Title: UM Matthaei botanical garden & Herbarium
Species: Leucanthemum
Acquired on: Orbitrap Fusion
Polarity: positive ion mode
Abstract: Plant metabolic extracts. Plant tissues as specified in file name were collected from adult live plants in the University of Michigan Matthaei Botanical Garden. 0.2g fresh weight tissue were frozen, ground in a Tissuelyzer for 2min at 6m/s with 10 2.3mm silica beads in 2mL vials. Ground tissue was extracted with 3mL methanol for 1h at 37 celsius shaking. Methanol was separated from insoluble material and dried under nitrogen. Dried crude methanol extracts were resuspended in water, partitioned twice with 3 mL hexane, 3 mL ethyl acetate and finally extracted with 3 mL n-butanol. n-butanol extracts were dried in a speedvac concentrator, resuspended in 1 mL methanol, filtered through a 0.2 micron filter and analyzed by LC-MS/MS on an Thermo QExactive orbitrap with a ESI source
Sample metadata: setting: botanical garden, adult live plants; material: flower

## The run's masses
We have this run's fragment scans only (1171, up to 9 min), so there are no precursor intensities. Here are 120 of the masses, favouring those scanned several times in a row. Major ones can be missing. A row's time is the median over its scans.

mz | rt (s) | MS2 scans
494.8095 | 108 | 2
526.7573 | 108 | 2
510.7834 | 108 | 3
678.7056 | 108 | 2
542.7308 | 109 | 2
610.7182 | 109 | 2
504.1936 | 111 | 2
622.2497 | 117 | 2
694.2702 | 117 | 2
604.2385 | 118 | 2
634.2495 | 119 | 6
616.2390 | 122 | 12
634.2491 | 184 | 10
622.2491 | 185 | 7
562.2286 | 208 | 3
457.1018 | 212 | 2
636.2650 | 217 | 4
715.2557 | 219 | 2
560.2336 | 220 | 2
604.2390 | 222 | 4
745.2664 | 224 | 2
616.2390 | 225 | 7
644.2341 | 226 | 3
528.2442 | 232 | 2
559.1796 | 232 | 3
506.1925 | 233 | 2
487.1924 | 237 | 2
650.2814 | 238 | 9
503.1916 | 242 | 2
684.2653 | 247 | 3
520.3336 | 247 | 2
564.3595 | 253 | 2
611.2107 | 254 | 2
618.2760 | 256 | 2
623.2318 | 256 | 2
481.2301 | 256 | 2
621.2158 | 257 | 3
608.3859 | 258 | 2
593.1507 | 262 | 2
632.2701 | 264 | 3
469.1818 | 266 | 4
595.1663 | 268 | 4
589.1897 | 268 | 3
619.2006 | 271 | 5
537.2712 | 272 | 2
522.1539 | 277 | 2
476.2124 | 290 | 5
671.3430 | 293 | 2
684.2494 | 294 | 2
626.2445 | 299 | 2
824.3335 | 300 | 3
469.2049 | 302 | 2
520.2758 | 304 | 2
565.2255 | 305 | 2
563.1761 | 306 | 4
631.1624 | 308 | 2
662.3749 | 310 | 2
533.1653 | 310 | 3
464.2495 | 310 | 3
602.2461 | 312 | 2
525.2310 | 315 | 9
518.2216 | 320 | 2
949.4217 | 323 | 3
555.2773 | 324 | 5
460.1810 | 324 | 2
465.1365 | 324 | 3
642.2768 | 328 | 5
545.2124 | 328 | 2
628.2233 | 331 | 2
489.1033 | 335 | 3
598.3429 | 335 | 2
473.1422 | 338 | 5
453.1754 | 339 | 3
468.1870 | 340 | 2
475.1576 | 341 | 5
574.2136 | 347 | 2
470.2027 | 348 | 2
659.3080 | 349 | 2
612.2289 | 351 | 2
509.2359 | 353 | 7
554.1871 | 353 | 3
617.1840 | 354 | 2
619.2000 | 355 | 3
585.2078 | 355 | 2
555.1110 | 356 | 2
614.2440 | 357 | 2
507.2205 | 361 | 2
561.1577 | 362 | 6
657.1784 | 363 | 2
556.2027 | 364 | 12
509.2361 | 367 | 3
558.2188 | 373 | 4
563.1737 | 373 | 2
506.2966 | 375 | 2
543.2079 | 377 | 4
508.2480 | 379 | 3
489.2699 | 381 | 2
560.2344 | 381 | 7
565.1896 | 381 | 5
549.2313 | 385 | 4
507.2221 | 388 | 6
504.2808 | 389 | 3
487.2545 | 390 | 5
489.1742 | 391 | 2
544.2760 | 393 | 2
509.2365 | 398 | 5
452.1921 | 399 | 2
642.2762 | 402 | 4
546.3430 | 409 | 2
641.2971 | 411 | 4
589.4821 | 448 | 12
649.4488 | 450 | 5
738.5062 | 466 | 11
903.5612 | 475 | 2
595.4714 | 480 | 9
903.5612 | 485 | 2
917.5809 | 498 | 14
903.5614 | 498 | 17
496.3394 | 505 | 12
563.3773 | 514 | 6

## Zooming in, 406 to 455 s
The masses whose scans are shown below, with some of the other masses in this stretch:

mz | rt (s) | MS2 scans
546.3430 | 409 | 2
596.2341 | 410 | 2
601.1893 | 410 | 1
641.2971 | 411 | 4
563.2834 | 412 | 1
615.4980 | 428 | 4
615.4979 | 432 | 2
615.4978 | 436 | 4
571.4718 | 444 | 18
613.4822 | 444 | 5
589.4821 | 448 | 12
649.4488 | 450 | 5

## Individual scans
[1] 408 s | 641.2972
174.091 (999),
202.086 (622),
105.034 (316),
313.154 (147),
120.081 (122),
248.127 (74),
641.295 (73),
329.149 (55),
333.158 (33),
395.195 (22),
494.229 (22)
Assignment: Best ion formula, uncertain: C36H41N4O7+.
Peaks: 641.295 precursor; 329.149 C18H21N2O4+; 313.154 C18H21N2O3+; 202.086 C12H12NO2+; 174.091 C11H12NO+; 120.081 C8H10N+; 105.034 C7H5O+

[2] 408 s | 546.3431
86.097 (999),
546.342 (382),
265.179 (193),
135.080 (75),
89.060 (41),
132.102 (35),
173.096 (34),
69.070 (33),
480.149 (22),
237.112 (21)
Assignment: Best ion formula, uncertain: C31H48NO7+.
Peaks: 546.342 precursor; 265.179 C16H25O3+; 135.080 C9H11O+; 86.097 C5H12N+

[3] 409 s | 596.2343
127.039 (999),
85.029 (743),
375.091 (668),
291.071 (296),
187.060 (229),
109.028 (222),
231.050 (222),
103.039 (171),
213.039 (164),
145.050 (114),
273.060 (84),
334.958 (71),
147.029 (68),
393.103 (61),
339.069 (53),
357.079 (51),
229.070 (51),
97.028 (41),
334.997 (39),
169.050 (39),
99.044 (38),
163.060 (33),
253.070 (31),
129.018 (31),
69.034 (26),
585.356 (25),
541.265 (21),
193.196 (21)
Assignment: C28H38NO13+; most likely C28H34O13 as [M+NH4]+. No structure assigned.
Peaks: 393.103 C15H21O12+; 375.091 C15H19O11+; 339.069 C15H15O9+; 291.071 C11H15O9+; 273.060 C11H13O8+; 231.050 C9H11O7+; 229.070 C10H13O6+; 213.039 C9H9O6+; 187.060 C8H11O5+; 147.029 C5H7O5+; 145.050 C6H9O4+; 127.039 C6H7O3+; 109.028 C6H5O2+; 103.039 C4H7O3+; 97.028 C5H5O2+; 85.029 C4H5O2+

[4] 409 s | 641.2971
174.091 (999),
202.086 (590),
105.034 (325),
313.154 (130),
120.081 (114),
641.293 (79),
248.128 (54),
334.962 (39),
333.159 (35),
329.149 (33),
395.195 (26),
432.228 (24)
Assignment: Best ion formula, uncertain: C36H41N4O7+.
Peaks: 641.293 precursor; 313.154 C18H21N2O3+; 248.128 C14H18NO3+; 202.086 C12H12NO2+; 174.091 C11H12NO+; 120.081 C8H10N+; 105.034 C7H5O+

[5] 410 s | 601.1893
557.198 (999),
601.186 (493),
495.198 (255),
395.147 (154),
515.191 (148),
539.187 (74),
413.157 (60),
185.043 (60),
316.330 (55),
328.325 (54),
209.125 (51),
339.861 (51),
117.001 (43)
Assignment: Elutes with scan 3, and the two masses fit one molecule, C28H34O13, as [M+NH4]+ there and [M+Na]+ here. That would make the ion C28H34NaO13+.
Peaks: 601.186 precursor; 557.198 C27H34NaO11+; 539.187 C27H32NaO10+; 495.198 C26H32NaO8+; 185.043 C6H10NaO5+

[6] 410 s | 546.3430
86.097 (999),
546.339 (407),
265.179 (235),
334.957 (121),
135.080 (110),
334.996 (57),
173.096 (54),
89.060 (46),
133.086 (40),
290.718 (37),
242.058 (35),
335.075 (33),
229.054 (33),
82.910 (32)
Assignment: Best ion formula, uncertain: C31H48NO7+.
Peaks: 546.339 precursor; 265.179 C16H25O3+; 173.096 C12H13O+; 135.080 C9H11O+; 86.097 C5H12N+

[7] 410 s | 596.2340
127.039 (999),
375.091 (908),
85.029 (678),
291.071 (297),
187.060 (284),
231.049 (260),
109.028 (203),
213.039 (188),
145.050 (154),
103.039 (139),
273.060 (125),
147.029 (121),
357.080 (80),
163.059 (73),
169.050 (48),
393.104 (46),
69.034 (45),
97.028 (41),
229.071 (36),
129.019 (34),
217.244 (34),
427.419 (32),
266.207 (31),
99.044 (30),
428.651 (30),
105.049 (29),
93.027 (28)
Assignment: C28H38NO13+; most likely C28H34O13 as [M+NH4]+. No structure assigned.
Peaks: 393.104 C15H21O12+; 375.091 C15H19O11+; 357.080 C15H17O10+; 291.071 C11H15O9+; 273.060 C11H13O8+; 231.049 C9H11O7+; 213.039 C9H9O6+; 187.060 C8H11O5+; 169.050 C8H9O4+; 163.059 C6H11O5+; 147.029 C5H7O5+; 145.050 C6H9O4+; 127.039 C6H7O3+; 109.028 C6H5O2+; 103.039 C4H7O3+; 97.028 C5H5O2+; 85.029 C4H5O2+; 69.034 C4H5O+

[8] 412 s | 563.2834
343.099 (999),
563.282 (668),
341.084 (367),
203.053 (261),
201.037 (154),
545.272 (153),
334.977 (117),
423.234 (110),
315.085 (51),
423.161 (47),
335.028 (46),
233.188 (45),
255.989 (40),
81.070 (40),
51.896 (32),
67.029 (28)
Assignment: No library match. Tentative formulas, best first: C32H37F2N4O3+, score 0.13. Losses from the precursor: H2O to 545.272.

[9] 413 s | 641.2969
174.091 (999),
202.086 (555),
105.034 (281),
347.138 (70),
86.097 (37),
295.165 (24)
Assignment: C36H41N4O7+; most likely C36H40N4O7 as [M+H]+. No structure assigned.
Peaks: 202.086 C12H12NO2+; 174.091 C11H12NO+; 105.034 C7H5O+

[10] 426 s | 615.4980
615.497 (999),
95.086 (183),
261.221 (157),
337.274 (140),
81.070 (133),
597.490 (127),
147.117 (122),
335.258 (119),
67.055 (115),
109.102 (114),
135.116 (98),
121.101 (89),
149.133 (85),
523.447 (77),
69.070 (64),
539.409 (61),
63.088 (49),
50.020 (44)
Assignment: C39H67O5+; most likely C39H66O5 as [M+H]+. No structure assigned. Likely class: Glycerolipids.
Peaks: 615.497 precursor; 597.490 C39H65O4+; 337.274 C21H37O3+; 335.258 C21H35O3+; 261.221 C18H29O+; 149.133 C11H17+; 147.117 C11H15+; 135.116 C10H15+; 121.101 C9H13+; 109.102 C8H13+; 95.086 C7H11+; 81.070 C6H9+; 69.070 C5H9+; 67.055 C5H7+

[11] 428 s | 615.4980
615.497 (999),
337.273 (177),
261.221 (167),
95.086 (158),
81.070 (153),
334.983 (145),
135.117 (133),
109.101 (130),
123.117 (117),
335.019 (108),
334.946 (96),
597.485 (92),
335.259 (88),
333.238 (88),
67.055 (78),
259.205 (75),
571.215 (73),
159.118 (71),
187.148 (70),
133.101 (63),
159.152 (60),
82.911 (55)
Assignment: C39H67O5+; most likely C39H66O5 as [M+H]+. No structure assigned. Likely class: Glycerolipids.
Peaks: 615.497 precursor; 597.485 C39H65O4+; 337.273 C21H37O3+; 335.259 C21H35O3+; 261.221 C18H29O+; 259.205 C18H27O+; 187.148 C14H19+; 159.118 C12H15+; 135.117 C10H15+; 133.101 C10H13+; 123.117 C9H15+; 109.101 C8H13+; 95.086 C7H11+; 81.070 C6H9+; 67.055 C5H7+

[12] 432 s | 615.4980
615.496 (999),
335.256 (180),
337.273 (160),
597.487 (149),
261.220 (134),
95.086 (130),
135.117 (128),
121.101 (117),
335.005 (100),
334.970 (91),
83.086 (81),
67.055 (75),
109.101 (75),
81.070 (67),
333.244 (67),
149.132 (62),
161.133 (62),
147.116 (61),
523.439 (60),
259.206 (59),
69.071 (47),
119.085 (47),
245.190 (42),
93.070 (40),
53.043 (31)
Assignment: C39H67O5+; most likely C39H66O5 as [M+H]+. No structure assigned. Likely class: Glycerolipids.
Peaks: 615.496 precursor; 597.487 C39H65O4+; 523.439 C32H59O5+; 337.273 C21H37O3+; 335.256 C21H35O3+; 333.244 C21H33O3+; 261.220 C18H29O+; 259.206 C18H27O+; 245.190 C17H25O+; 161.133 C12H17+; 149.132 C11H17+; 147.116 C11H15+; 135.117 C10H15+; 121.101 C9H13+; 119.085 C9H11+; 109.101 C8H13+; 95.086 C7H11+; 93.070 C7H9+; 83.086 C6H11+; 81.070 C6H9+; 69.071 C5H9+; 67.055 C5H7+

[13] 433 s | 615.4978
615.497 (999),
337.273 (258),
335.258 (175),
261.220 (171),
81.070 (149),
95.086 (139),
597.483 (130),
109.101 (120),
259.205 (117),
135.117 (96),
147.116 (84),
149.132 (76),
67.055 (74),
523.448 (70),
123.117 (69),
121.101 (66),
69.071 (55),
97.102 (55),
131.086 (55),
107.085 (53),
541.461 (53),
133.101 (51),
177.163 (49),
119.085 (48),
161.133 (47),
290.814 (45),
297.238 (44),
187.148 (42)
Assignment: C39H67O5+; most likely C39H66O5 as [M+H]+. No structure assigned. Likely class: Glycerolipids.
Peaks: 615.497 precursor; 541.461 C36H61O3+; 523.448 C36H59O2+; 337.273 C21H37O3+; 335.258 C21H35O3+; 261.220 C18H29O+; 259.205 C18H27O+; 187.148 C14H19+; 177.163 C13H21+; 161.133 C12H17+; 149.132 C11H17+; 147.116 C11H15+; 135.117 C10H15+; 133.101 C10H13+; 131.086 C10H11+; 123.117 C9H15+; 121.101 C9H13+; 119.085 C9H11+; 109.101 C8H13+; 107.085 C8H11+; 97.102 C7H13+; 95.086 C7H11+; 81.070 C6H9+; 69.071 C5H9+; 67.055 C5H7+

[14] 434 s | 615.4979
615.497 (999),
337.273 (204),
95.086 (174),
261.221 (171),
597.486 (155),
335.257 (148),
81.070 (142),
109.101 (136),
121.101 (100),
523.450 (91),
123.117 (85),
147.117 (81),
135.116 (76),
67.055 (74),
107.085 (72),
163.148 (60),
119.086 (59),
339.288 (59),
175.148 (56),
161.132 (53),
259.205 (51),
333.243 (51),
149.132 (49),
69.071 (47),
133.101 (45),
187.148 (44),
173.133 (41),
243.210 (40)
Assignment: C39H67O5+; most likely C39H66O5 as [M+H]+. No structure assigned.
Peaks: 615.497 precursor; 597.486 C39H65O4+; 523.450 C36H59O2+; 339.288 C21H39O3+; 337.273 C21H37O3+; 335.257 C21H35O3+; 333.243 C21H33O3+; 261.221 C18H29O+; 259.205 C18H27O+; 243.210 C18H27+; 187.148 C14H19+; 175.148 C13H19+; 173.133 C13H17+; 163.148 C12H19+; 161.132 C12H17+; 149.132 C11H17+; 147.117 C11H15+; 135.116 C10H15+; 133.101 C10H13+; 123.117 C9H15+; 121.101 C9H13+; 119.086 C9H11+; 109.101 C8H13+; 107.085 C8H11+; 95.086 C7H11+; 81.070 C6H9+; 69.071 C5H9+; 67.055 C5H7+

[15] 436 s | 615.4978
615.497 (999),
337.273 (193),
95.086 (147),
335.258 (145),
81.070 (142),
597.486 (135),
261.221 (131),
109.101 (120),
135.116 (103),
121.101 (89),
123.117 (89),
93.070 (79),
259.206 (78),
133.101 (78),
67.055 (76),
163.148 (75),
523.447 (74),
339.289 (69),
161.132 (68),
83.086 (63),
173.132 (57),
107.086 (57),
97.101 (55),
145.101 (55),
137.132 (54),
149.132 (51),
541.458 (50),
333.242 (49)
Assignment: C39H67O5+; most likely C39H66O5 as [M+H]+. No structure assigned. Likely class: Glycerolipids.
Peaks: 615.497 precursor; 597.486 C39H65O4+; 339.289 C21H39O3+; 337.273 C21H37O3+; 335.258 C21H35O3+; 333.242 C21H33O3+; 261.221 C18H29O+; 259.206 C18H27O+; 173.132 C13H17+; 163.148 C12H19+; 161.132 C12H17+; 149.132 C11H17+; 145.101 C11H13+; 137.132 C10H17+; 135.116 C10H15+; 133.101 C10H13+; 123.117 C9H15+; 121.101 C9H13+; 109.101 C8H13+; 107.086 C8H11+; 97.101 C7H13+; 95.086 C7H11+; 93.070 C7H9+; 83.086 C6H11+; 81.070 C6H9+; 67.055 C5H7+

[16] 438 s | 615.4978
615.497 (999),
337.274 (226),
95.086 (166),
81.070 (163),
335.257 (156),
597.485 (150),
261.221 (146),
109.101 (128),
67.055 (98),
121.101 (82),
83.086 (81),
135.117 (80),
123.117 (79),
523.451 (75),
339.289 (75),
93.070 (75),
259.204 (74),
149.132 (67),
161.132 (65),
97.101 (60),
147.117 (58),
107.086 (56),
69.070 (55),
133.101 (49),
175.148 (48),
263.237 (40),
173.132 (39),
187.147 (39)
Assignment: C39H67O5+; most likely C39H66O5 as [M+H]+. No structure assigned. Likely class: Glycerolipids.
Peaks: 615.497 precursor; 597.485 C39H65O4+; 523.451 C36H59O2+; 339.289 C21H39O3+; 337.274 C21H37O3+; 335.257 C21H35O3+; 263.237 C18H31O+; 261.221 C18H29O+; 259.204 C18H27O+; 187.147 C14H19+; 175.148 C13H19+; 173.132 C13H17+; 161.132 C12H17+; 149.132 C11H17+; 147.117 C11H15+; 135.117 C10H15+; 133.101 C10H13+; 123.117 C9H15+; 121.101 C9H13+; 109.101 C8H13+; 107.086 C8H11+; 97.101 C7H13+; 95.086 C7H11+; 93.070 C7H9+; 83.086 C6H11+; 81.070 C6H9+; 69.070 C5H9+; 67.055 C5H7+

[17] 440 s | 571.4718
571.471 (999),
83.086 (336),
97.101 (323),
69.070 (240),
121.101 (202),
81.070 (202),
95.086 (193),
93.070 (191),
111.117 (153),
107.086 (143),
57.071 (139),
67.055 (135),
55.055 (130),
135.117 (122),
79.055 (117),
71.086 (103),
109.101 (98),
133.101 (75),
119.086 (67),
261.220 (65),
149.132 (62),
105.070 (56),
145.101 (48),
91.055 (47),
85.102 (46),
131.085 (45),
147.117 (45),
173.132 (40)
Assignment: Ion formula C37H63O4+; adduct and structure open.
Peaks: 571.471 precursor; 261.220 C18H29O+; 173.132 C13H17+; 149.132 C11H17+; 147.117 C11H15+; 145.101 C11H13+; 135.117 C10H15+; 133.101 C10H13+; 131.085 C10H11+; 121.101 C9H13+; 119.086 C9H11+; 111.117 C8H15+; 109.101 C8H13+; 107.086 C8H11+; 105.070 C8H9+; 97.101 C7H13+; 95.086 C7H11+; 93.070 C7H9+; 91.055 C7H7+; 85.102 C6H13+; 83.086 C6H11+; 81.070 C6H9+; 79.055 C6H7+; 71.086 C5H11+; 69.070 C5H9+; 67.055 C5H7+; 57.071 C4H9+; 55.055 C4H7+

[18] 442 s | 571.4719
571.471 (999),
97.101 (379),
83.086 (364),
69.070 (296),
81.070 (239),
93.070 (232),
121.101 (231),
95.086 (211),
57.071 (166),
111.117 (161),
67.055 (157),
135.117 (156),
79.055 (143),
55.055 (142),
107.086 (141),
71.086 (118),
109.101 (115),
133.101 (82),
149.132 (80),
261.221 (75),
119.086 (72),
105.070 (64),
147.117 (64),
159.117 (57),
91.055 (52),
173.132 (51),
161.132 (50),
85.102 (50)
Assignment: Ion formula C37H63O4+; adduct and structure open. Likely class: Glycerolipids.
Peaks: 571.471 precursor; 261.221 C18H29O+; 173.132 C13H17+; 161.132 C12H17+; 159.117 C12H15+; 149.132 C11H17+; 147.117 C11H15+; 135.117 C10H15+; 133.101 C10H13+; 121.101 C9H13+; 119.086 C9H11+; 111.117 C8H15+; 109.101 C8H13+; 107.086 C8H11+; 105.070 C8H9+; 97.101 C7H13+; 95.086 C7H11+; 93.070 C7H9+; 91.055 C7H7+; 85.102 C6H13+; 83.086 C6H11+; 81.070 C6H9+; 79.055 C6H7+; 71.086 C5H11+; 69.070 C5H9+; 67.055 C5H7+; 57.071 C4H9+; 55.055 C4H7+

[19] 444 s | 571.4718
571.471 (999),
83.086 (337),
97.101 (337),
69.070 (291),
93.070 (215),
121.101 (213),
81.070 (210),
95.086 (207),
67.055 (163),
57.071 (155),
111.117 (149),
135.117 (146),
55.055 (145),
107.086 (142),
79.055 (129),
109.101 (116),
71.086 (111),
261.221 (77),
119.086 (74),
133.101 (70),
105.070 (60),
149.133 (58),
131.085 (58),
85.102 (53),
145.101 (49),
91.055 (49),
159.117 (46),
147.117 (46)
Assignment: Ion formula C37H63O4+; adduct and structure open. Likely class: Glycerolipids.
Peaks: 571.471 precursor; 261.221 C18H29O+; 159.117 C12H15+; 149.133 C11H17+; 147.117 C11H15+; 145.101 C11H13+; 135.117 C10H15+; 133.101 C10H13+; 131.085 C10H11+; 121.101 C9H13+; 119.086 C9H11+; 111.117 C8H15+; 109.101 C8H13+; 107.086 C8H11+; 105.070 C8H9+; 97.101 C7H13+; 95.086 C7H11+; 93.070 C7H9+; 91.055 C7H7+; 85.102 C6H13+; 83.086 C6H11+; 81.070 C6H9+; 79.055 C6H7+; 71.086 C5H11+; 69.070 C5H9+; 67.055 C5H7+; 57.071 C4H9+; 55.055 C4H7+

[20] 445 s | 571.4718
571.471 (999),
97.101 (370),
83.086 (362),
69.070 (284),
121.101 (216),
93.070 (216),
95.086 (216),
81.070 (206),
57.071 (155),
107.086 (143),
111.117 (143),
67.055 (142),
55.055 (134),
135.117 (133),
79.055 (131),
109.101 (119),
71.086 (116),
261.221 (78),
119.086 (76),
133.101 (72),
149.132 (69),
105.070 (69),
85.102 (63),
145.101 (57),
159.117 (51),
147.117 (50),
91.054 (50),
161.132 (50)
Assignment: Ion formula C37H63O4+; adduct and structure open. Likely class: Glycerolipids.
Peaks: 571.471 precursor; 261.221 C18H29O+; 161.132 C12H17+; 159.117 C12H15+; 149.132 C11H17+; 147.117 C11H15+; 145.101 C11H13+; 135.117 C10H15+; 133.101 C10H13+; 121.101 C9H13+; 119.086 C9H11+; 111.117 C8H15+; 109.101 C8H13+; 107.086 C8H11+; 105.070 C8H9+; 97.101 C7H13+; 95.086 C7H11+; 93.070 C7H9+; 91.054 C7H7+; 85.102 C6H13+; 83.086 C6H11+; 81.070 C6H9+; 79.055 C6H7+; 71.086 C5H11+; 69.070 C5H9+; 67.055 C5H7+; 57.071 C4H9+; 55.055 C4H7+

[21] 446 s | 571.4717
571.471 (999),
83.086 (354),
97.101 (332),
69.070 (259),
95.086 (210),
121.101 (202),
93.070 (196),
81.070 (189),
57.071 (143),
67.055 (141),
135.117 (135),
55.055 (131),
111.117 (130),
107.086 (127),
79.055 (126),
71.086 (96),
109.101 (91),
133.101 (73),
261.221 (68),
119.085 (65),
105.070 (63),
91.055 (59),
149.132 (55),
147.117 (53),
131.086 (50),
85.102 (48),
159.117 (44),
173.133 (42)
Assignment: Ion formula C37H63O4+; adduct and structure open. Likely class: Glycerolipids.
Peaks: 571.471 precursor; 261.221 C18H29O+; 173.133 C13H17+; 159.117 C12H15+; 149.132 C11H17+; 147.117 C11H15+; 135.117 C10H15+; 133.101 C10H13+; 131.086 C10H11+; 121.101 C9H13+; 119.085 C9H11+; 111.117 C8H15+; 109.101 C8H13+; 107.086 C8H11+; 105.070 C8H9+; 97.101 C7H13+; 95.086 C7H11+; 93.070 C7H9+; 91.055 C7H7+; 85.102 C6H13+; 83.086 C6H11+; 81.070 C6H9+; 79.055 C6H7+; 71.086 C5H11+; 69.070 C5H9+; 67.055 C5H7+; 57.071 C4H9+; 55.055 C4H7+

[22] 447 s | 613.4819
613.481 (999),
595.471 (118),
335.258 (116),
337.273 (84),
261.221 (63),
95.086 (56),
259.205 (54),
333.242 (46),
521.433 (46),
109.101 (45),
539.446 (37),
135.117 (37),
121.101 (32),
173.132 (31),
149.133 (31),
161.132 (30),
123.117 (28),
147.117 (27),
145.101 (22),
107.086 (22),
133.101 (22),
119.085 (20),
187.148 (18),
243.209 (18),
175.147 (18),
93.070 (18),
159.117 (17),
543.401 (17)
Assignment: C39H65O5+; most likely C39H64O5 as [M+H]+. No structure assigned. Likely class: Glycerolipids.
Peaks: 613.481 precursor; 595.471 C39H63O4+; 543.401 C34H55O5+; 539.446 C36H59O3+; 521.433 C36H57O2+; 337.273 C21H37O3+; 335.258 C21H35O3+; 333.242 C21H33O3+; 261.221 C18H29O+; 259.205 C18H27O+; 243.209 C18H27+; 187.148 C14H19+; 175.147 C13H19+; 173.132 C13H17+; 161.132 C12H17+; 159.117 C12H15+; 149.133 C11H17+; 147.117 C11H15+; 145.101 C11H13+; 135.117 C10H15+; 133.101 C10H13+; 123.117 C9H15+; 121.101 C9H13+; 119.085 C9H11+; 109.101 C8H13+; 107.086 C8H11+; 95.086 C7H11+; 93.070 C7H9+

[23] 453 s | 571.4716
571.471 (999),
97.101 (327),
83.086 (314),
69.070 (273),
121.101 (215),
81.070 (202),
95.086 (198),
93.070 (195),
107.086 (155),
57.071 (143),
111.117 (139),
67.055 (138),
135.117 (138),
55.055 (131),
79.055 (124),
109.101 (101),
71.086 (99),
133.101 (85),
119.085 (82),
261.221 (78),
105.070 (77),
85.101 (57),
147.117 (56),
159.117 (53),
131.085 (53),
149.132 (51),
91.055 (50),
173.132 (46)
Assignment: Best ion formula, uncertain: C37H63O4+.
Peaks: 571.471 precursor; 261.221 C18H29O+; 173.132 C13H17+; 159.117 C12H15+; 149.132 C11H17+; 147.117 C11H15+; 135.117 C10H15+; 133.101 C10H13+; 131.085 C10H11+; 121.101 C9H13+; 119.085 C9H11+; 111.117 C8H15+; 109.101 C8H13+; 107.086 C8H11+; 105.070 C8H9+; 97.101 C7H13+; 95.086 C7H11+; 93.070 C7H9+; 91.055 C7H7+; 85.101 C6H13+; 83.086 C6H11+; 81.070 C6H9+; 79.055 C6H7+; 71.086 C5H11+; 69.070 C5H9+; 67.055 C5H7+; 57.071 C4H9+; 55.055 C4H7+

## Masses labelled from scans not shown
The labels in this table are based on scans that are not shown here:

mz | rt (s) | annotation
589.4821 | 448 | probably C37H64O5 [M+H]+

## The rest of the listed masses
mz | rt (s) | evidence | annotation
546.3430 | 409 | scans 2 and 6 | tentatively C31H48NO7+
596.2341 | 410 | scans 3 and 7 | probably C28H34O13 [M+NH4]+
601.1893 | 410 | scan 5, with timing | probably [M+Na]+ of the molecule that gives 596.2341 (C28H34O13)
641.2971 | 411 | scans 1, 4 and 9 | probably C36H40N4O7 [M+H]+
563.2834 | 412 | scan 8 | no label
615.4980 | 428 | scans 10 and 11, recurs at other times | probably C39H66O5 [M+H]+ (perhaps background, or a peak's tail)
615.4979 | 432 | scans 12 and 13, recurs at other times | probably C39H66O5 [M+H]+ (perhaps background, or a peak's tail)
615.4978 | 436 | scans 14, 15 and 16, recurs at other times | probably C39H66O5 [M+H]+ (perhaps background, or a peak's tail)
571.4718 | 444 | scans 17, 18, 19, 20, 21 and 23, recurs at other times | C37H63O4+ (perhaps background, or a peak's tail)
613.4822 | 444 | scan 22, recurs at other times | probably C39H64O5 [M+H]+ (perhaps background, or a peak's tail)
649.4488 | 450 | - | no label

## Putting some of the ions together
- At 410 s, 2 masses probably come from one molecule, C28H34O13: 596.2341 [M+NH4]+ and 601.1893 [M+Na]+.